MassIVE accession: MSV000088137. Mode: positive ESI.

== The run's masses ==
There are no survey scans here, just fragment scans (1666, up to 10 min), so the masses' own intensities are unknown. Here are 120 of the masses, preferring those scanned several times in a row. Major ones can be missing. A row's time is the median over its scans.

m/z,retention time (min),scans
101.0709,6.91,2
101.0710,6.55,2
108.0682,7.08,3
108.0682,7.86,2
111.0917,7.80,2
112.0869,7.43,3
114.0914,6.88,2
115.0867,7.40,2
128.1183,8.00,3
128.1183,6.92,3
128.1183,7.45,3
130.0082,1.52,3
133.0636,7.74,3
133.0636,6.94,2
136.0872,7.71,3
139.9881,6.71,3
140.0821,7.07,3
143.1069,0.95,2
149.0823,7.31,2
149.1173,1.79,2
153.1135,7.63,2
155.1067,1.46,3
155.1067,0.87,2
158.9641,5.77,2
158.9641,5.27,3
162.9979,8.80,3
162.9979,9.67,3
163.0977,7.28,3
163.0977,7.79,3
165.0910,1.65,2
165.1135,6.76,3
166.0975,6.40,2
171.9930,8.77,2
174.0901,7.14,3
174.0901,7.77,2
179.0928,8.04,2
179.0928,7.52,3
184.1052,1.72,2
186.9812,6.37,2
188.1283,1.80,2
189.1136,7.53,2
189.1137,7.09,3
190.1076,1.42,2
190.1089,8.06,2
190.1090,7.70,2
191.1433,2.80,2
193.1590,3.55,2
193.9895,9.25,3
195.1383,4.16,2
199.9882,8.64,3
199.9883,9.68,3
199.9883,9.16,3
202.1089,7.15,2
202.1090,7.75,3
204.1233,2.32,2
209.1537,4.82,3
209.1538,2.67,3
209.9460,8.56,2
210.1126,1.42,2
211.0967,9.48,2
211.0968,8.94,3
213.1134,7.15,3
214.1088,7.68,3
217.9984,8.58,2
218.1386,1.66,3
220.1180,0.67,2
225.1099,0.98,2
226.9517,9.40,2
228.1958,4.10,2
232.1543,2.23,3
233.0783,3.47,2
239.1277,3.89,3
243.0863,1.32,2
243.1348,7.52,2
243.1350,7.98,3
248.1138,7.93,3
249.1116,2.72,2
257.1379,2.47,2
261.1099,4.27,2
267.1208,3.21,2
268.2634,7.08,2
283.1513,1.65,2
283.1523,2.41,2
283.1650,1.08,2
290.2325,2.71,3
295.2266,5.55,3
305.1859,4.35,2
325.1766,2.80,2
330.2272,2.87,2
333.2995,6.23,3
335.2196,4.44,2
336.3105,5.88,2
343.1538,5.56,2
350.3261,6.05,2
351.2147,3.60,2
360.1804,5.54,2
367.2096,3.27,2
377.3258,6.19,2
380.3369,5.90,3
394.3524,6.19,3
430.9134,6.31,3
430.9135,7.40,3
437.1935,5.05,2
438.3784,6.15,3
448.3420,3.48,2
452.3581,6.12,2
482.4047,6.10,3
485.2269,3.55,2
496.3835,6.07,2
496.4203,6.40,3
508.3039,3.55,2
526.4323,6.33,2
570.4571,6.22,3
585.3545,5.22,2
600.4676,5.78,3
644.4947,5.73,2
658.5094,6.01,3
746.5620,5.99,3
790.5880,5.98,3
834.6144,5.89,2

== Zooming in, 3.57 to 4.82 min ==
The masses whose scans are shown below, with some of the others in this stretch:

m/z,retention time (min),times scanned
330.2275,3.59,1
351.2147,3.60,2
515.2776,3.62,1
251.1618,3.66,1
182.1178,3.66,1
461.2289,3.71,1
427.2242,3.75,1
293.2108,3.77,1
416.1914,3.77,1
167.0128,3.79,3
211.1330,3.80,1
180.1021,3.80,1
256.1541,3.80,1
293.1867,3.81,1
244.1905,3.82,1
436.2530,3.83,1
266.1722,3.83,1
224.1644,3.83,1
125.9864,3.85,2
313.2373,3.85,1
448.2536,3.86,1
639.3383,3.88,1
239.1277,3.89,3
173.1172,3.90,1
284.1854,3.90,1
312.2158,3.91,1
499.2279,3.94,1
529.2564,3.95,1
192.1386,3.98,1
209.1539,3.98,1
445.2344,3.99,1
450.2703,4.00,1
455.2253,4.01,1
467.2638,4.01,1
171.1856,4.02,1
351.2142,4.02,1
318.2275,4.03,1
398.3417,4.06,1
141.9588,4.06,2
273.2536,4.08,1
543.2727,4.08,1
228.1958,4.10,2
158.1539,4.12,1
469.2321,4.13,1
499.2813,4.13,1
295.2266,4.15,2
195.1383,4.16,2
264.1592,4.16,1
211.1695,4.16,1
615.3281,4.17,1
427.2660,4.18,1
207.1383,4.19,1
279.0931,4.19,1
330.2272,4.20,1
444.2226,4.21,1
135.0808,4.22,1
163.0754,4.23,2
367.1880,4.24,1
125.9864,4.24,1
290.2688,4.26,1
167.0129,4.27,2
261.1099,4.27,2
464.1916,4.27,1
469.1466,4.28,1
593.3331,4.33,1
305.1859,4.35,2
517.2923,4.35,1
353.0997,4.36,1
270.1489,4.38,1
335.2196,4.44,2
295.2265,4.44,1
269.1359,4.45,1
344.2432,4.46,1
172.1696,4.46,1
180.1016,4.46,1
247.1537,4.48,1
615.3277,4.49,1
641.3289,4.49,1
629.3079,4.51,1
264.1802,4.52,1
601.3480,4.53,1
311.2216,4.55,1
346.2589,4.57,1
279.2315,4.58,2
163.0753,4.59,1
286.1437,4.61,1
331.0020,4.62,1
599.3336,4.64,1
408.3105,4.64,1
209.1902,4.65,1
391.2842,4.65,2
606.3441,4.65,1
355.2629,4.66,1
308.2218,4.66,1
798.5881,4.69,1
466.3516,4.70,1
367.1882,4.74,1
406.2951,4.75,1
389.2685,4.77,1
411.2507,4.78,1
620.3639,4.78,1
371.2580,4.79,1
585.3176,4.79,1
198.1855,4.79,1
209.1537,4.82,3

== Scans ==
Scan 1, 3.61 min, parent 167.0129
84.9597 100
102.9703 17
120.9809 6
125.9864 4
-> Likely inorganic or metal-containing ion.

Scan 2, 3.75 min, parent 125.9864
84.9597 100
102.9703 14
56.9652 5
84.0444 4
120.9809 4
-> Reads as calcium adduct ion (CaC3H4NO2+).

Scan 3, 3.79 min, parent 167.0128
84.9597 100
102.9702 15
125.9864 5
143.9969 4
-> Likely inorganic or metal-containing ion.

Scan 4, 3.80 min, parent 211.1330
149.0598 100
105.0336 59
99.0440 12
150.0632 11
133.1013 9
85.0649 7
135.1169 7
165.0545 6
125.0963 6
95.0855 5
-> Ion formula C12H19O3+; adduct and structure open.
Fragment ions: 85.0649 = C5H9O+; 95.0855 = C7H11+; 99.0440 = C5H7O2+; 105.0336 = C7H5O+; 125.0963 = C8H13O+ (C4H6O2 lost); 133.1013 = C10H13+ (C2H6O3 lost); 135.1169 = C10H15+ (C2H4O3 lost); 149.0598 = C9H9O2+

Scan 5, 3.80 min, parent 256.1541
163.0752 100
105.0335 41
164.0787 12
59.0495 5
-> Ion formula C13H22NO4+; adduct and structure open.
Fragment ions: 59.0495 = C3H7O+; 105.0335 = C7H5O+; 163.0752 = C10H11O2+

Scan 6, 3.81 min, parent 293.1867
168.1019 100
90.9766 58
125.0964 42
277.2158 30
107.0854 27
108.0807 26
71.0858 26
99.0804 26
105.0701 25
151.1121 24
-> By mass alone: 151.1121 C10H15O+, 125.0964 C8H13O+, 108.0807 C7H10N+, 107.0854 C8H11+, 105.0701 C8H9+, 99.0804 C6H11O+, 71.0858 C5H11+.

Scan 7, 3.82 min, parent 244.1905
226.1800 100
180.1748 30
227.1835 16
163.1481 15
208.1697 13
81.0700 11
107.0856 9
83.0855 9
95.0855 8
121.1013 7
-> Ion C13H26NO3+, likely [M+H]+ of C13H25NO3; structure open.
Ranked candidates for C13H25NO3 [M+H]+: 13-amino-13-oxotridecanoic acid, NC(=O)CCCCCCCCCCCC(=O)O (in silico) 21%; none of these 79%
Fragment ions: 81.0700 = C6H9+; 83.0855 = C6H11+; 95.0855 = C7H11+; 107.0856 = C8H11+; 121.1013 = C9H13+; 163.1481 = C12H19+; 180.1748 = C12H22N+ (CH2O2 + H2O lost); 208.1697 = C13H22NO+ (2 H2O lost); 226.1800 = C13H24NO2+ (H2O lost)

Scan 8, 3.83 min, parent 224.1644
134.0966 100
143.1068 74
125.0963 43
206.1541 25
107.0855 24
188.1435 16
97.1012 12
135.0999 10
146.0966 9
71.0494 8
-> Ion formula C13H22NO2+; adduct and structure open.
Fragment ions: 71.0494 = C4H7O+; 97.1012 = C7H13+; 107.0855 = C8H11+; 125.0963 = C8H13O+ (C5H9NO lost); 134.0966 = C9H12N+ (C4H10O2 lost); 143.1068 = C8H15O2+ (C5H7N lost); 146.0966 = C10H12N+; 188.1435 = C13H18N+ (2 H2O lost); 206.1541 = C13H20NO+ (H2O lost)

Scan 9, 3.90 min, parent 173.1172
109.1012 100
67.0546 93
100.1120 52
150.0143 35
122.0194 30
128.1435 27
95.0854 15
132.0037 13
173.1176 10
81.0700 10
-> Ion C9H17O3+, likely [M+H]+ of C9H16O3; structure open.
Fragment ions: 67.0546 = C5H7+; 81.0700 = C6H9+ (C3H8O3 lost); 95.0854 = C7H11+ (C2H6O3 lost); 109.1012 = C8H13+ (CH2O2 + H2O lost); 173.1176 = C9H17O3+ precursor

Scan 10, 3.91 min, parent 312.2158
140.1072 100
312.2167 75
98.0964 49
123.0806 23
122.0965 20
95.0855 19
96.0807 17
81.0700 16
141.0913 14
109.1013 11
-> Ion formula C17H30NO4+; adduct and structure open.
Fragment ions: 81.0700 = C6H9+; 95.0855 = C7H11+; 96.0807 = C6H10N+; 98.0964 = C6H12N+; 109.1013 = C8H13+; 122.0965 = C8H12N+; 123.0806 = C8H11O+; 140.1072 = C8H14NO+; 141.0913 = C8H13O2+; 312.2167 = C17H30NO4+ precursor

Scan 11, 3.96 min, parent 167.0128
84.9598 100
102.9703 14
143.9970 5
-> Likely inorganic or metal-containing ion.

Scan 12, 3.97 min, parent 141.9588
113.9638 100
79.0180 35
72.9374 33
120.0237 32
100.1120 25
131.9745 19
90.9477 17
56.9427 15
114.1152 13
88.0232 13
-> Reads as iron adduct ion (FeC3H4NO2+).

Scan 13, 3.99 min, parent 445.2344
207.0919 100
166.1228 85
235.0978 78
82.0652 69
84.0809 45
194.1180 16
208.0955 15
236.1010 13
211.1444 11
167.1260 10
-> Ion C25H29N6O2+, likely [M+H]+ of C25H28N6O2; structure open. Likely class: Benzene and substituted derivatives.
Ranked candidates for C25H28N6O2 [M+H]+: CCCCC(=O)NC1(C(=O)NCc2ccc(-c3ccccc3-c3nn[nH]n3)cc2)CC=CC1 (in silico) 12%; none of these 88%
Fragment ions: 82.0652 = C5H8N+; 84.0809 = C5H10N+; 166.1228 = C10H16NO+; 194.1180 = C11H16NO2+; 207.0919 = C14H11N2+; 211.1444 = C11H19N2O2+; 235.0978 = C14H11N4+

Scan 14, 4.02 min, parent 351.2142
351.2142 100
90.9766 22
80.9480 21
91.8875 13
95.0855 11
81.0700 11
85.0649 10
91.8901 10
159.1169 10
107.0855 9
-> Ion formula C18H32NaO5+; adduct and structure open. This ion alone may not settle the call.

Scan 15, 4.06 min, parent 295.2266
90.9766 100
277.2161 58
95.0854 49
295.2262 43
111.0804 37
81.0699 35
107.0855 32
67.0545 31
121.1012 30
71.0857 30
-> Ion C18H31O3+, likely [M+H]+ of C18H30O3; structure open.
Fragment ions: 67.0545 = C5H7+; 71.0857 = C5H11+; 81.0699 = C6H9+; 95.0854 = C7H11+; 107.0855 = C8H11+; 111.0804 = C7H11O+; 121.1012 = C9H13+; 277.2161 = C18H29O2+ (H2O lost); 295.2262 = C18H31O3+ precursor

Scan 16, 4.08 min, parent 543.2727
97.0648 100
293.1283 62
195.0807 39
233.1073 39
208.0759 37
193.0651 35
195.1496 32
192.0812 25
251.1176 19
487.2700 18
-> By mass alone: 97.0648 C6H9O+.

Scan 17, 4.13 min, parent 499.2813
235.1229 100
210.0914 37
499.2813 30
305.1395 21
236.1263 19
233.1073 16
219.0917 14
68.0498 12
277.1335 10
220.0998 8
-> Ion formula probably C29H35N6O2+.
Fragment ions: 68.0498 = C4H6N+; 210.0914 = C14H12NO+; 219.0917 = C15H11N2+; 233.1073 = C16H13N2+; 235.1229 = C16H15N2+; 277.1335 = C18H17N2O+; 305.1395 = C18H17N4O+; 499.2813 = C29H35N6O2+ precursor

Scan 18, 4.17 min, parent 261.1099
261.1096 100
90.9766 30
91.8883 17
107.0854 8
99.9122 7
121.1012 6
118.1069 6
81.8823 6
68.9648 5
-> Ion formula C13H18NaO4+; adduct and structure open. This ion alone may not settle the call.

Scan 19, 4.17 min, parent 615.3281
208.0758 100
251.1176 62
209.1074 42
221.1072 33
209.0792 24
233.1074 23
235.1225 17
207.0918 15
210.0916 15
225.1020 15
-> Ion formula probably C34H43N6O5+.
Ranked candidates for C34H39N5O5 [M+NH4]+: CC(C)CC1C(=O)NC(Cc2ccccc2)C2(O)OC(C)(NC(=O)C3C=C4c5cccc6[nH]cc(c56)CC4N(C)C3)C(=O)N12 14%; CCC1(NC(=O)C2CC3c4cccc5[nH]cc(c45)CC3N(C)C2)OC2(O)C3CCCN3C(=O)C(Cc3ccccc3)N2C1=O 3%; CC(C)CC1C(=O)NC(Cc2ccccc2)C2(O)OC(C)(NC(=O)C3C=C4c5cccc6[nH]cc(c56)CC4(C)NC3)C(=O)N12 3%; none of these 80%
Fragment ions: 207.0918 = C14H11N2+; 208.0758 = C14H10NO+; 209.1074 = C14H13N2+; 210.0916 = C14H12NO+; 221.1072 = C15H13N2+; 225.1020 = C14H13N2O+; 233.1074 = C16H13N2+; 235.1225 = C16H15N2+; 251.1176 = C16H15N2O+

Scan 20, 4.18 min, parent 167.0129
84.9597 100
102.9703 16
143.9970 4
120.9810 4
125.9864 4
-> Likely inorganic or metal-containing ion.

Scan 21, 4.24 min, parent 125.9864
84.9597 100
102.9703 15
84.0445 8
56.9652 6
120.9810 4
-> Reads as calcium adduct ion (CaC3H4NO2+).

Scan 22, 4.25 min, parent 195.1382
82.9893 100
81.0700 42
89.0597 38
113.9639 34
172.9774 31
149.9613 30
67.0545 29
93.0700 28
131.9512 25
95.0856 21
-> Ion formula C12H19O2+; adduct and structure open. Some main peaks are unassigned, so the spectrum may be mixed.

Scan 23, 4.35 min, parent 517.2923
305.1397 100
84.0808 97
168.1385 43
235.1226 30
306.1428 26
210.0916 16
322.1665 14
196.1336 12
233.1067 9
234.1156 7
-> By mass alone: 168.1385 C10H18NO+, 84.0808 C5H10N+. Often a marker: 84.0808 (lysine or pipecolate immonium); isomers are possible.

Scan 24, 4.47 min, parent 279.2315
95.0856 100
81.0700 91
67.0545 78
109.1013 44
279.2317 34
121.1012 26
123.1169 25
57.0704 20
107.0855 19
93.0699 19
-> Ion formula C18H31O2+; adduct and structure open. Likely class: Fatty Acyls.
Fragment ions: 57.0704 = C4H9+; 67.0545 = C5H7+; 81.0700 = C6H9+; 93.0699 = C7H9+; 95.0856 = C7H11+; 107.0855 = C8H11+; 109.1013 = C8H13+; 121.1012 = C9H13+; 123.1169 = C9H15+; 279.2317 = C18H31O2+ precursor

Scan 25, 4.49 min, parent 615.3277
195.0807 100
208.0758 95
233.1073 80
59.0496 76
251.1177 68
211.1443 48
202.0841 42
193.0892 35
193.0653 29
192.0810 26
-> Formula candidates: C33H47N2O9+ 0.27. By mass alone: 59.0496 C3H7O+.

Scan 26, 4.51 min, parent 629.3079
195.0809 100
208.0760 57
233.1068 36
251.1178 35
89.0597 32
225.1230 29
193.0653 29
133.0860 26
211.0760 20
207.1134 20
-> Ion formula probably C34H41N6O6+.
Fragment ions: 193.0653 = C14H9O+; 195.0809 = C14H11O+; 207.1134 = C11H15N2O2+; 208.0760 = C14H10NO+; 211.0760 = C14H11O2+; 225.1230 = C11H17N2O3+; 233.1068 = C16H13N2+; 251.1178 = C16H15N2O+

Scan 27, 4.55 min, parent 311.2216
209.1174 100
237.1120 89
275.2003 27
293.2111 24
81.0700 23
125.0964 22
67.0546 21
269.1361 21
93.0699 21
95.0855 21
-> Ion formula C18H31O4+; adduct and structure open.
Fragment ions: 67.0546 = C5H7+; 81.0700 = C6H9+; 93.0699 = C7H9+; 95.0855 = C7H11+; 125.0964 = C8H13O+; 209.1174 = C12H17O3+; 275.2003 = C18H27O2+ (2 H2O lost); 293.2111 = C18H29O3+ (H2O lost)

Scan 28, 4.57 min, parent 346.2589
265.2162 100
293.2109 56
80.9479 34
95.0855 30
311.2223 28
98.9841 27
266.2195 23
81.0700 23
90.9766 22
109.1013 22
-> Ion C18H36NO5+, likely [M+NH4]+ of C18H32O5; structure open.
Fragment ions: 81.0700 = C6H9+; 95.0855 = C7H11+; 109.1013 = C8H13+; 265.2162 = C17H29O2+; 293.2109 = C18H29O3+ (2 H2O + NH3 lost); 311.2223 = C18H31O4+ (H2O + NH3 lost)

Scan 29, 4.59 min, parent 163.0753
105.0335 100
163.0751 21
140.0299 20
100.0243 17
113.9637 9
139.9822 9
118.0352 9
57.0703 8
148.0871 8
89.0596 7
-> Ion formula C10H11O2+; adduct and structure open.
Ranked candidates: 3-hydroxypropyl benzoate, O=C(OCCCO)c1ccccc1 as [M+H-H2O]+ 5%; Benzoylacetone, CC(=O)CC(=O)c1ccccc1 as [M+H]+ 5%; Allyl benzoate, C=CCOC(=O)c1ccccc1 as [M+H]+ 4%; none of these 86%
Fragment ions: 105.0335 = C7H5O+ (C3H6O lost); 163.0751 = C10H11O2+ precursor

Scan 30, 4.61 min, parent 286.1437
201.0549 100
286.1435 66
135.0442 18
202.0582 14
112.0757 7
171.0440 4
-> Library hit: Piperine; C17H19NO3; [M+H]+; O=C(C=CC=Cc1ccc2c(c1)OCO2)N1CCCCC1.
Fragment ions: 112.0757 = C6H10NO+; 135.0442 = C8H7O2+; 171.0440 = C11H7O2+; 201.0549 = C12H9O3+ (C5H11N lost); 286.1435 = C17H20NO3+ precursor

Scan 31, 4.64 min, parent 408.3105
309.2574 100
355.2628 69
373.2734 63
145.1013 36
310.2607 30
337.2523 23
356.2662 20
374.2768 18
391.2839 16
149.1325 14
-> C24H38O4, [M+NH4]+: 12-Ketolithocholic acid or an isomer (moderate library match). CC(CCC(=O)O)C1CCC2C3CCC4CC(O)CCC4(C)C3CC(=O)C12C.
Fragment ions: 145.1013 = C11H13+; 149.1325 = C11H17+; 309.2574 = C23H33+; 337.2523 = C24H33O+; 355.2628 = C24H35O2+ (2 H2O + NH3 lost); 373.2734 = C24H37O3+ (H2O + NH3 lost); 391.2839 = C24H39O4+ (NH3 lost)

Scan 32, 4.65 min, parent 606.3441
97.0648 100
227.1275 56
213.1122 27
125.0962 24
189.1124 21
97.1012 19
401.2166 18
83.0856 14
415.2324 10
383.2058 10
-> By mass alone: 125.0962 C8H13O+, 97.1012 C7H13+, 97.0648 C6H9O+, 83.0856 C6H11+.

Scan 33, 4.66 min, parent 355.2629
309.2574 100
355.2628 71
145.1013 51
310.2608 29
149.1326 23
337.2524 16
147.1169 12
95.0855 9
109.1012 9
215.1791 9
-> Appears at about the same time as scan 31, and the two masses fit one molecule, C24H38O4, as [M+NH4]+ there and [M+H-2H2O]+ here. So this ion is probably C24H35O2+.
Fragment ions: 95.0855 = C7H11+; 109.1012 = C8H13+; 145.1013 = C11H13+; 147.1169 = C11H15+; 149.1326 = C11H17+; 215.1791 = C16H23+; 309.2574 = C23H33+ (CH2O2 lost); 337.2524 = C24H33O+ (H2O lost); 355.2628 = C24H35O2+ precursor

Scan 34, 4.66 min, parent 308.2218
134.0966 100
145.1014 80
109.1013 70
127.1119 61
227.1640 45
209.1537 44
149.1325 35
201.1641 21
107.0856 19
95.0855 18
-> Ion formula C18H30NO3+; adduct and structure open.
Fragment ions: 95.0855 = C7H11+; 107.0856 = C8H11+; 109.1013 = C8H13+; 127.1119 = C8H15O+; 134.0966 = C9H12N+; 145.1014 = C11H13+; 149.1325 = C11H17+; 201.1641 = C15H21+; 209.1537 = C13H21O2+ (C5H9NO lost); 227.1640 = C13H23O3+ (C5H7N lost)

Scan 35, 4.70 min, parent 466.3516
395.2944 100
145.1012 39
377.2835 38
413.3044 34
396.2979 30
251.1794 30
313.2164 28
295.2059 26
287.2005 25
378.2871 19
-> Ion C27H48NO5+, likely [M+NH4]+ of C27H44O5; structure open. Likely class: Steroids and steroid derivatives.
Ranked candidates for C27H44O5 [M+NH4]+: 3alpha,12alpha-Dihydroxy-7-oxo-5beta-cholestan-26-oic acid, CC(CCCC(C)C1CCC2C3C(=O)CC4CC(O)CCC4(C)C3CC(O)C12C)C(=O)O 15%; CC1(C)CCC(C(C)(O)C2CCC3(O)C4=CCC5CC(O)C(O)CC5(C)C4CCC23C)O1 4%; none of these 81%
Fragment ions: 145.1012 = C11H13+; 251.1794 = C19H23+; 377.2835 = C27H37O+; 395.2944 = C27H39O2+; 413.3044 = C27H41O3+ (2 H2O + NH3 lost)

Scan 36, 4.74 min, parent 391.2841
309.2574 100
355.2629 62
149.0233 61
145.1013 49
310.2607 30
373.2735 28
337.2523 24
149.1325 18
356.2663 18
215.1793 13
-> 12-Ketolithocholic acid, C24H38O4, [M+H]+, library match (level 2). SMILES CC(CCC(=O)O)C1CCC2C3CCC4CC(O)CCC4(C)C3CC(=O)C12C.
Fragment ions: 145.1013 = C11H13+; 149.1325 = C11H17+; 215.1793 = C16H23+; 309.2574 = C23H33+; 337.2523 = C24H33O+ (3 H2O lost); 355.2629 = C24H35O2+ (2 H2O lost); 373.2735 = C24H37O3+ (H2O lost)

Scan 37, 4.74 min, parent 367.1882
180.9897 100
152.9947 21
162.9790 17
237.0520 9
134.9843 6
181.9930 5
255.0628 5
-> Ion C16H32O7P+, likely [M+H]+ of C16H31O7P; structure open.
Ranked candidates for C16H31O7P [M+H]+: CCCCOC(=O)CC(C(=O)O)P(=O)(OCCCC)OCCCC (in silico) 7%; CCCCOC(=O)CC(C(=O)OCCCC)P(=O)(OCC)OCC (in silico) 5%; none of these 88%
Fragment ions: 134.9843 = C3H4O4P+; 152.9947 = C3H6O5P+; 162.9790 = C4H4O5P+; 180.9897 = C4H6O6P+; 237.0520 = C8H14O6P+; 255.0628 = C8H16O7P+

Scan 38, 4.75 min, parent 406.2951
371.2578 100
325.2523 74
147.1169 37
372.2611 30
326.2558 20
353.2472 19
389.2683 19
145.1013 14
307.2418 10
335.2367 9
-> Ion formula C24H40NO4+; adduct and structure open. Likely class: Steroids and steroid derivatives.
Fragment ions: 145.1013 = C11H13+; 147.1169 = C11H15+; 307.2418 = C23H31+; 325.2523 = C23H33O+; 335.2367 = C24H31O+; 353.2472 = C24H33O2+ (2 H2O + NH3 lost); 371.2578 = C24H35O3+ (H2O + NH3 lost); 389.2683 = C24H37O4+ (NH3 lost)

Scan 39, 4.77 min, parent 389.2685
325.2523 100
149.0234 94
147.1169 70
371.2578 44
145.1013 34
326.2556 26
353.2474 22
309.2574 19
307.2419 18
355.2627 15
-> Ion formula C24H37O4+; adduct and structure open.
Fragment ions: 145.1013 = C11H13+; 147.1169 = C11H15+; 149.0234 = C8H5O3+; 307.2419 = C23H31+; 309.2574 = C23H33+ (CH4O4 lost); 325.2523 = C23H33O+ (CH2O2 + H2O lost); 353.2474 = C24H33O2+ (2 H2O lost); 371.2578 = C24H35O3+ (H2O lost)

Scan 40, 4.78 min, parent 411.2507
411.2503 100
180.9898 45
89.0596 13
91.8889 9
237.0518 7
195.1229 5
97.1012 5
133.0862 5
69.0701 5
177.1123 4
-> [M+Na]+ of C24H36O4; best candidate, uncertain: 3,12-Diketocholanic acid, CC(CCC(=O)O)C1CCC2C3CCC4CC(=O)CCC4(C)C3CC(=O)C12C. This ion alone may not settle the call.
Fragment ions: 69.0701 = C5H9+; 97.1012 = C7H13+; 411.2503 = C24H36NaO4+ precursor

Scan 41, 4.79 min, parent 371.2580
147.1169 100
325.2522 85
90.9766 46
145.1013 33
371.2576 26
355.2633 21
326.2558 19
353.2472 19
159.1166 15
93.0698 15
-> Ion formula C24H35O3+; adduct and structure open.
Ranked candidates for C24H36O4 [M+H-H2O]+: 3,12-Diketocholanic acid, CC(CCC(=O)O)C1CCC2C3CCC4CC(=O)CCC4(C)C3CC(=O)C12C 42%; none of these 58%
Fragment ions: 93.0698 = C7H9+; 145.1013 = C11H13+; 147.1169 = C11H15+; 159.1166 = C12H15+; 325.2522 = C23H33O+ (CH2O2 lost); 353.2472 = C24H33O2+ (H2O lost); 371.2576 = C24H35O3+ precursor

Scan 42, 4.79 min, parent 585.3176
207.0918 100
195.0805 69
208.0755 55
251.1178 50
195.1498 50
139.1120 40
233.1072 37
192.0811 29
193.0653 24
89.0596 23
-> Formula candidates: C32H45N2O8+ 0.23. By mass alone: 139.1120 C9H15O+, 89.0596 C4H9O2+. Often a marker: 89.0596 (polyethylene glycol unit); isomers are possible.

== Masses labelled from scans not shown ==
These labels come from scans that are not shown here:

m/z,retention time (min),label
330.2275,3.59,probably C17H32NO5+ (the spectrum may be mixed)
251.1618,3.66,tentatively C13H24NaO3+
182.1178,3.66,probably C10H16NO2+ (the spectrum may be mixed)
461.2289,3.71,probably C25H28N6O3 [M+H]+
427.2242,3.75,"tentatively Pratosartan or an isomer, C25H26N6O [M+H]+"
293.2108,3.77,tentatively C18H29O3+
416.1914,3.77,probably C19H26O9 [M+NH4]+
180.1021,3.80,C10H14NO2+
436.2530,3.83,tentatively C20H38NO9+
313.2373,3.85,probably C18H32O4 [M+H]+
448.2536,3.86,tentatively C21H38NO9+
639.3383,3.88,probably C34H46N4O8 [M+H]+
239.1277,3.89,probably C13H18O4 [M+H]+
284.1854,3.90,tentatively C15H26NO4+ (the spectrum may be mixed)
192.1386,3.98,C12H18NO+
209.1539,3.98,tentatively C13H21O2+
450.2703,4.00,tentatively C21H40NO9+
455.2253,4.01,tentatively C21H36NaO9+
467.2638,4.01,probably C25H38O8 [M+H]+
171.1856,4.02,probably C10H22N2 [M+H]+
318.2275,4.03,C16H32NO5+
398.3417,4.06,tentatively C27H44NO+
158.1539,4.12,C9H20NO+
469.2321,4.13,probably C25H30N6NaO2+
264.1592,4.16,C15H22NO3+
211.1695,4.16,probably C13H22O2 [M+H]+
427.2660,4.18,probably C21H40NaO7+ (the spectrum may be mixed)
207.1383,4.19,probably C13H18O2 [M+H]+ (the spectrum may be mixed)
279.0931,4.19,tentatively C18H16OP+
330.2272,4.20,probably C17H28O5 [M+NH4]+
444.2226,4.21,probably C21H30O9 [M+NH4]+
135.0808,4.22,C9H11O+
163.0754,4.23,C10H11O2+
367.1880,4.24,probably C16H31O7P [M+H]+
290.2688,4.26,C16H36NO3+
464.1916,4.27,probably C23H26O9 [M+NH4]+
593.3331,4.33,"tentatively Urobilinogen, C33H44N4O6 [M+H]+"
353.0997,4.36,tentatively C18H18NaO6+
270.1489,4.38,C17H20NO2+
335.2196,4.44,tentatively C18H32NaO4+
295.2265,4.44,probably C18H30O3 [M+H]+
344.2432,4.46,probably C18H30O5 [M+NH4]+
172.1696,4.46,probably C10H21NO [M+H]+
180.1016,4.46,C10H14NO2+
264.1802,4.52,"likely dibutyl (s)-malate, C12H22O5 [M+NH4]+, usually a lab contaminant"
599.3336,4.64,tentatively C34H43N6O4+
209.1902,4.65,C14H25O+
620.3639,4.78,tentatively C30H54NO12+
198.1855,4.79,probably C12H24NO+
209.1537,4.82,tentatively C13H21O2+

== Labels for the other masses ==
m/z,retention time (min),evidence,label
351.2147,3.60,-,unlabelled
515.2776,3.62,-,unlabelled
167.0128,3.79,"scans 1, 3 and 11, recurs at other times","probably an inorganic or metal-containing ion (perhaps background, or a peak's tail)"
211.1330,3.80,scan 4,C12H19O3+
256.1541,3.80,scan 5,C13H22NO4+
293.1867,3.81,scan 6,unlabelled
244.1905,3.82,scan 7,probably C13H25NO3 [M+H]+
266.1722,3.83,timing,probably [M+Na]+ of the molecule that gives 244.1905 (C13H25NO3)
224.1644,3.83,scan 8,C13H22NO2+
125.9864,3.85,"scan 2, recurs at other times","probably a calcium adduct ion (perhaps background, or a peak's tail)"
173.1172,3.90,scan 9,probably C9H16O3 [M+H]+
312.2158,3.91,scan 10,C17H30NO4+
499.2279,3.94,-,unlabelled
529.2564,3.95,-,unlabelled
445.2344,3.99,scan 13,probably C25H28N6O2 [M+H]+
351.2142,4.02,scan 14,probably C18H32NaO5+
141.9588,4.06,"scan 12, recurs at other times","probably an iron adduct ion (perhaps background, or a peak's tail)"
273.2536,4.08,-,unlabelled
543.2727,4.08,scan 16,unlabelled
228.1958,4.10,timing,probably [M+NH4]+ of the molecule that gives 211.1695 (C13H22O2)
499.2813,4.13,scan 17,tentatively C29H35N6O2+
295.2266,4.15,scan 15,probably C18H30O3 [M+H]+
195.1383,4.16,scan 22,probably C12H19O2+ (the spectrum may be mixed)
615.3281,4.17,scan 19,tentatively C34H43N6O5+
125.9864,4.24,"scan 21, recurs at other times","probably a calcium adduct ion (perhaps background, or a peak's tail)"
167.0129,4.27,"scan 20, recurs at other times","probably an inorganic or metal-containing ion (perhaps background, or a peak's tail)"
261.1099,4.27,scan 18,probably C13H18NaO4+
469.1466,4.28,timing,probably [M+Na]+ of the molecule that gives 464.1916 (C23H26O9)
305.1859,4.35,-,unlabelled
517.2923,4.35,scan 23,unlabelled
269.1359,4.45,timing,"probably [M+Na]+ of the molecule that gives 264.1802 (likely dibutyl (s)-malate), usually a lab contaminant"
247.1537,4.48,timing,"probably [M+H]+ of the molecule that gives 264.1802 (likely dibutyl (s)-malate), usually a lab contaminant"
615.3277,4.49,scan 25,unlabelled
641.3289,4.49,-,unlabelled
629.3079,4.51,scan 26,tentatively C34H41N6O6+
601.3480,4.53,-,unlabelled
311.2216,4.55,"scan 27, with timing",probably [M+H-H2O]+ of the molecule that gives 346.2589 (C18H32O5)
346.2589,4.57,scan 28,probably C18H32O5 [M+NH4]+
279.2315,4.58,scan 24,C18H31O2+
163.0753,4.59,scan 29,C10H11O2+
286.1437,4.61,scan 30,"putatively Piperine, C17H19NO3 [M+H]+"
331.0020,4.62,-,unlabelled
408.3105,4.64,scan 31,"tentatively 12-Ketolithocholic acid or an isomer, C24H38O4 [M+NH4]+"
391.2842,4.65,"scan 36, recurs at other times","putatively 12-Ketolithocholic acid, C24H38O4 [M+H]+ (perhaps background, or a peak's tail)"
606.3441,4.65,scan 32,unlabelled
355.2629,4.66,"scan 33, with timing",probably [M+H-2H2O]+ of the molecule that gives 408.3105 (tentatively 12-Ketolithocholic acid or an isomer)
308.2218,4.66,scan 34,C18H30NO3+
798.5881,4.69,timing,probably [2M+NH4]+ of the molecule that gives 408.3105 (tentatively 12-Ketolithocholic acid or an isomer)
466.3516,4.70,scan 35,probably C27H44O5 [M+NH4]+
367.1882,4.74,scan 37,probably C16H31O7P [M+H]+
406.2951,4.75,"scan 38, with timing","probably [M+NH4]+ of the molecule that gives 411.2507 (tentatively 3,12-Diketocholanic acid)"
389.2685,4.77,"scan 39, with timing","probably [M+H]+ of the molecule that gives 411.2507 (tentatively 3,12-Diketocholanic acid)"
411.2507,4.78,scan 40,"tentatively 3,12-Diketocholanic acid, C24H36O4 [M+Na]+"
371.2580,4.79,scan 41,C24H35O3+
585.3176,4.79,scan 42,unlabelled

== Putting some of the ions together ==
- At 3.82 min, 2 masses probably come from one molecule, C13H25NO3: 244.1905 [M+H]+ and 266.1722 [M+Na]+.
- At 4.16 min, 2 masses probably come from one molecule, C13H22O2: 211.1695 [M+H]+ and 228.1958 [M+NH4]+.
- At 4.27 min, 2 masses probably come from one molecule, C23H26O9: 464.1916 [M+NH4]+ and 469.1466 [M+Na]+.
- At 4.52 min, 3 masses probably come from one molecule, likely dibutyl (s)-malate (C12H22O5), usually a lab contaminant: 264.1802 [M+NH4]+, 247.1537 [M+H]+ and 269.1359 [M+Na]+.
- At 4.57 min, 2 masses probably come from one molecule, C18H32O5: 346.2589 [M+NH4]+ and 311.2216 [M+H-H2O]+.
- At 4.64 min, 3 masses probably come from one molecule, tentatively 12-Ketolithocholic acid or an isomer (C24H38O4): 408.3105 [M+NH4]+, 355.2629 [M+H-2H2O]+ and 798.5881 [2M+NH4]+.
- At 4.78 min, 3 masses probably come from one molecule, tentatively 3,12-Diketocholanic acid (C24H36O4): 411.2507 [M+Na]+, 389.2685 [M+H]+ and 406.2951 [M+NH4]+.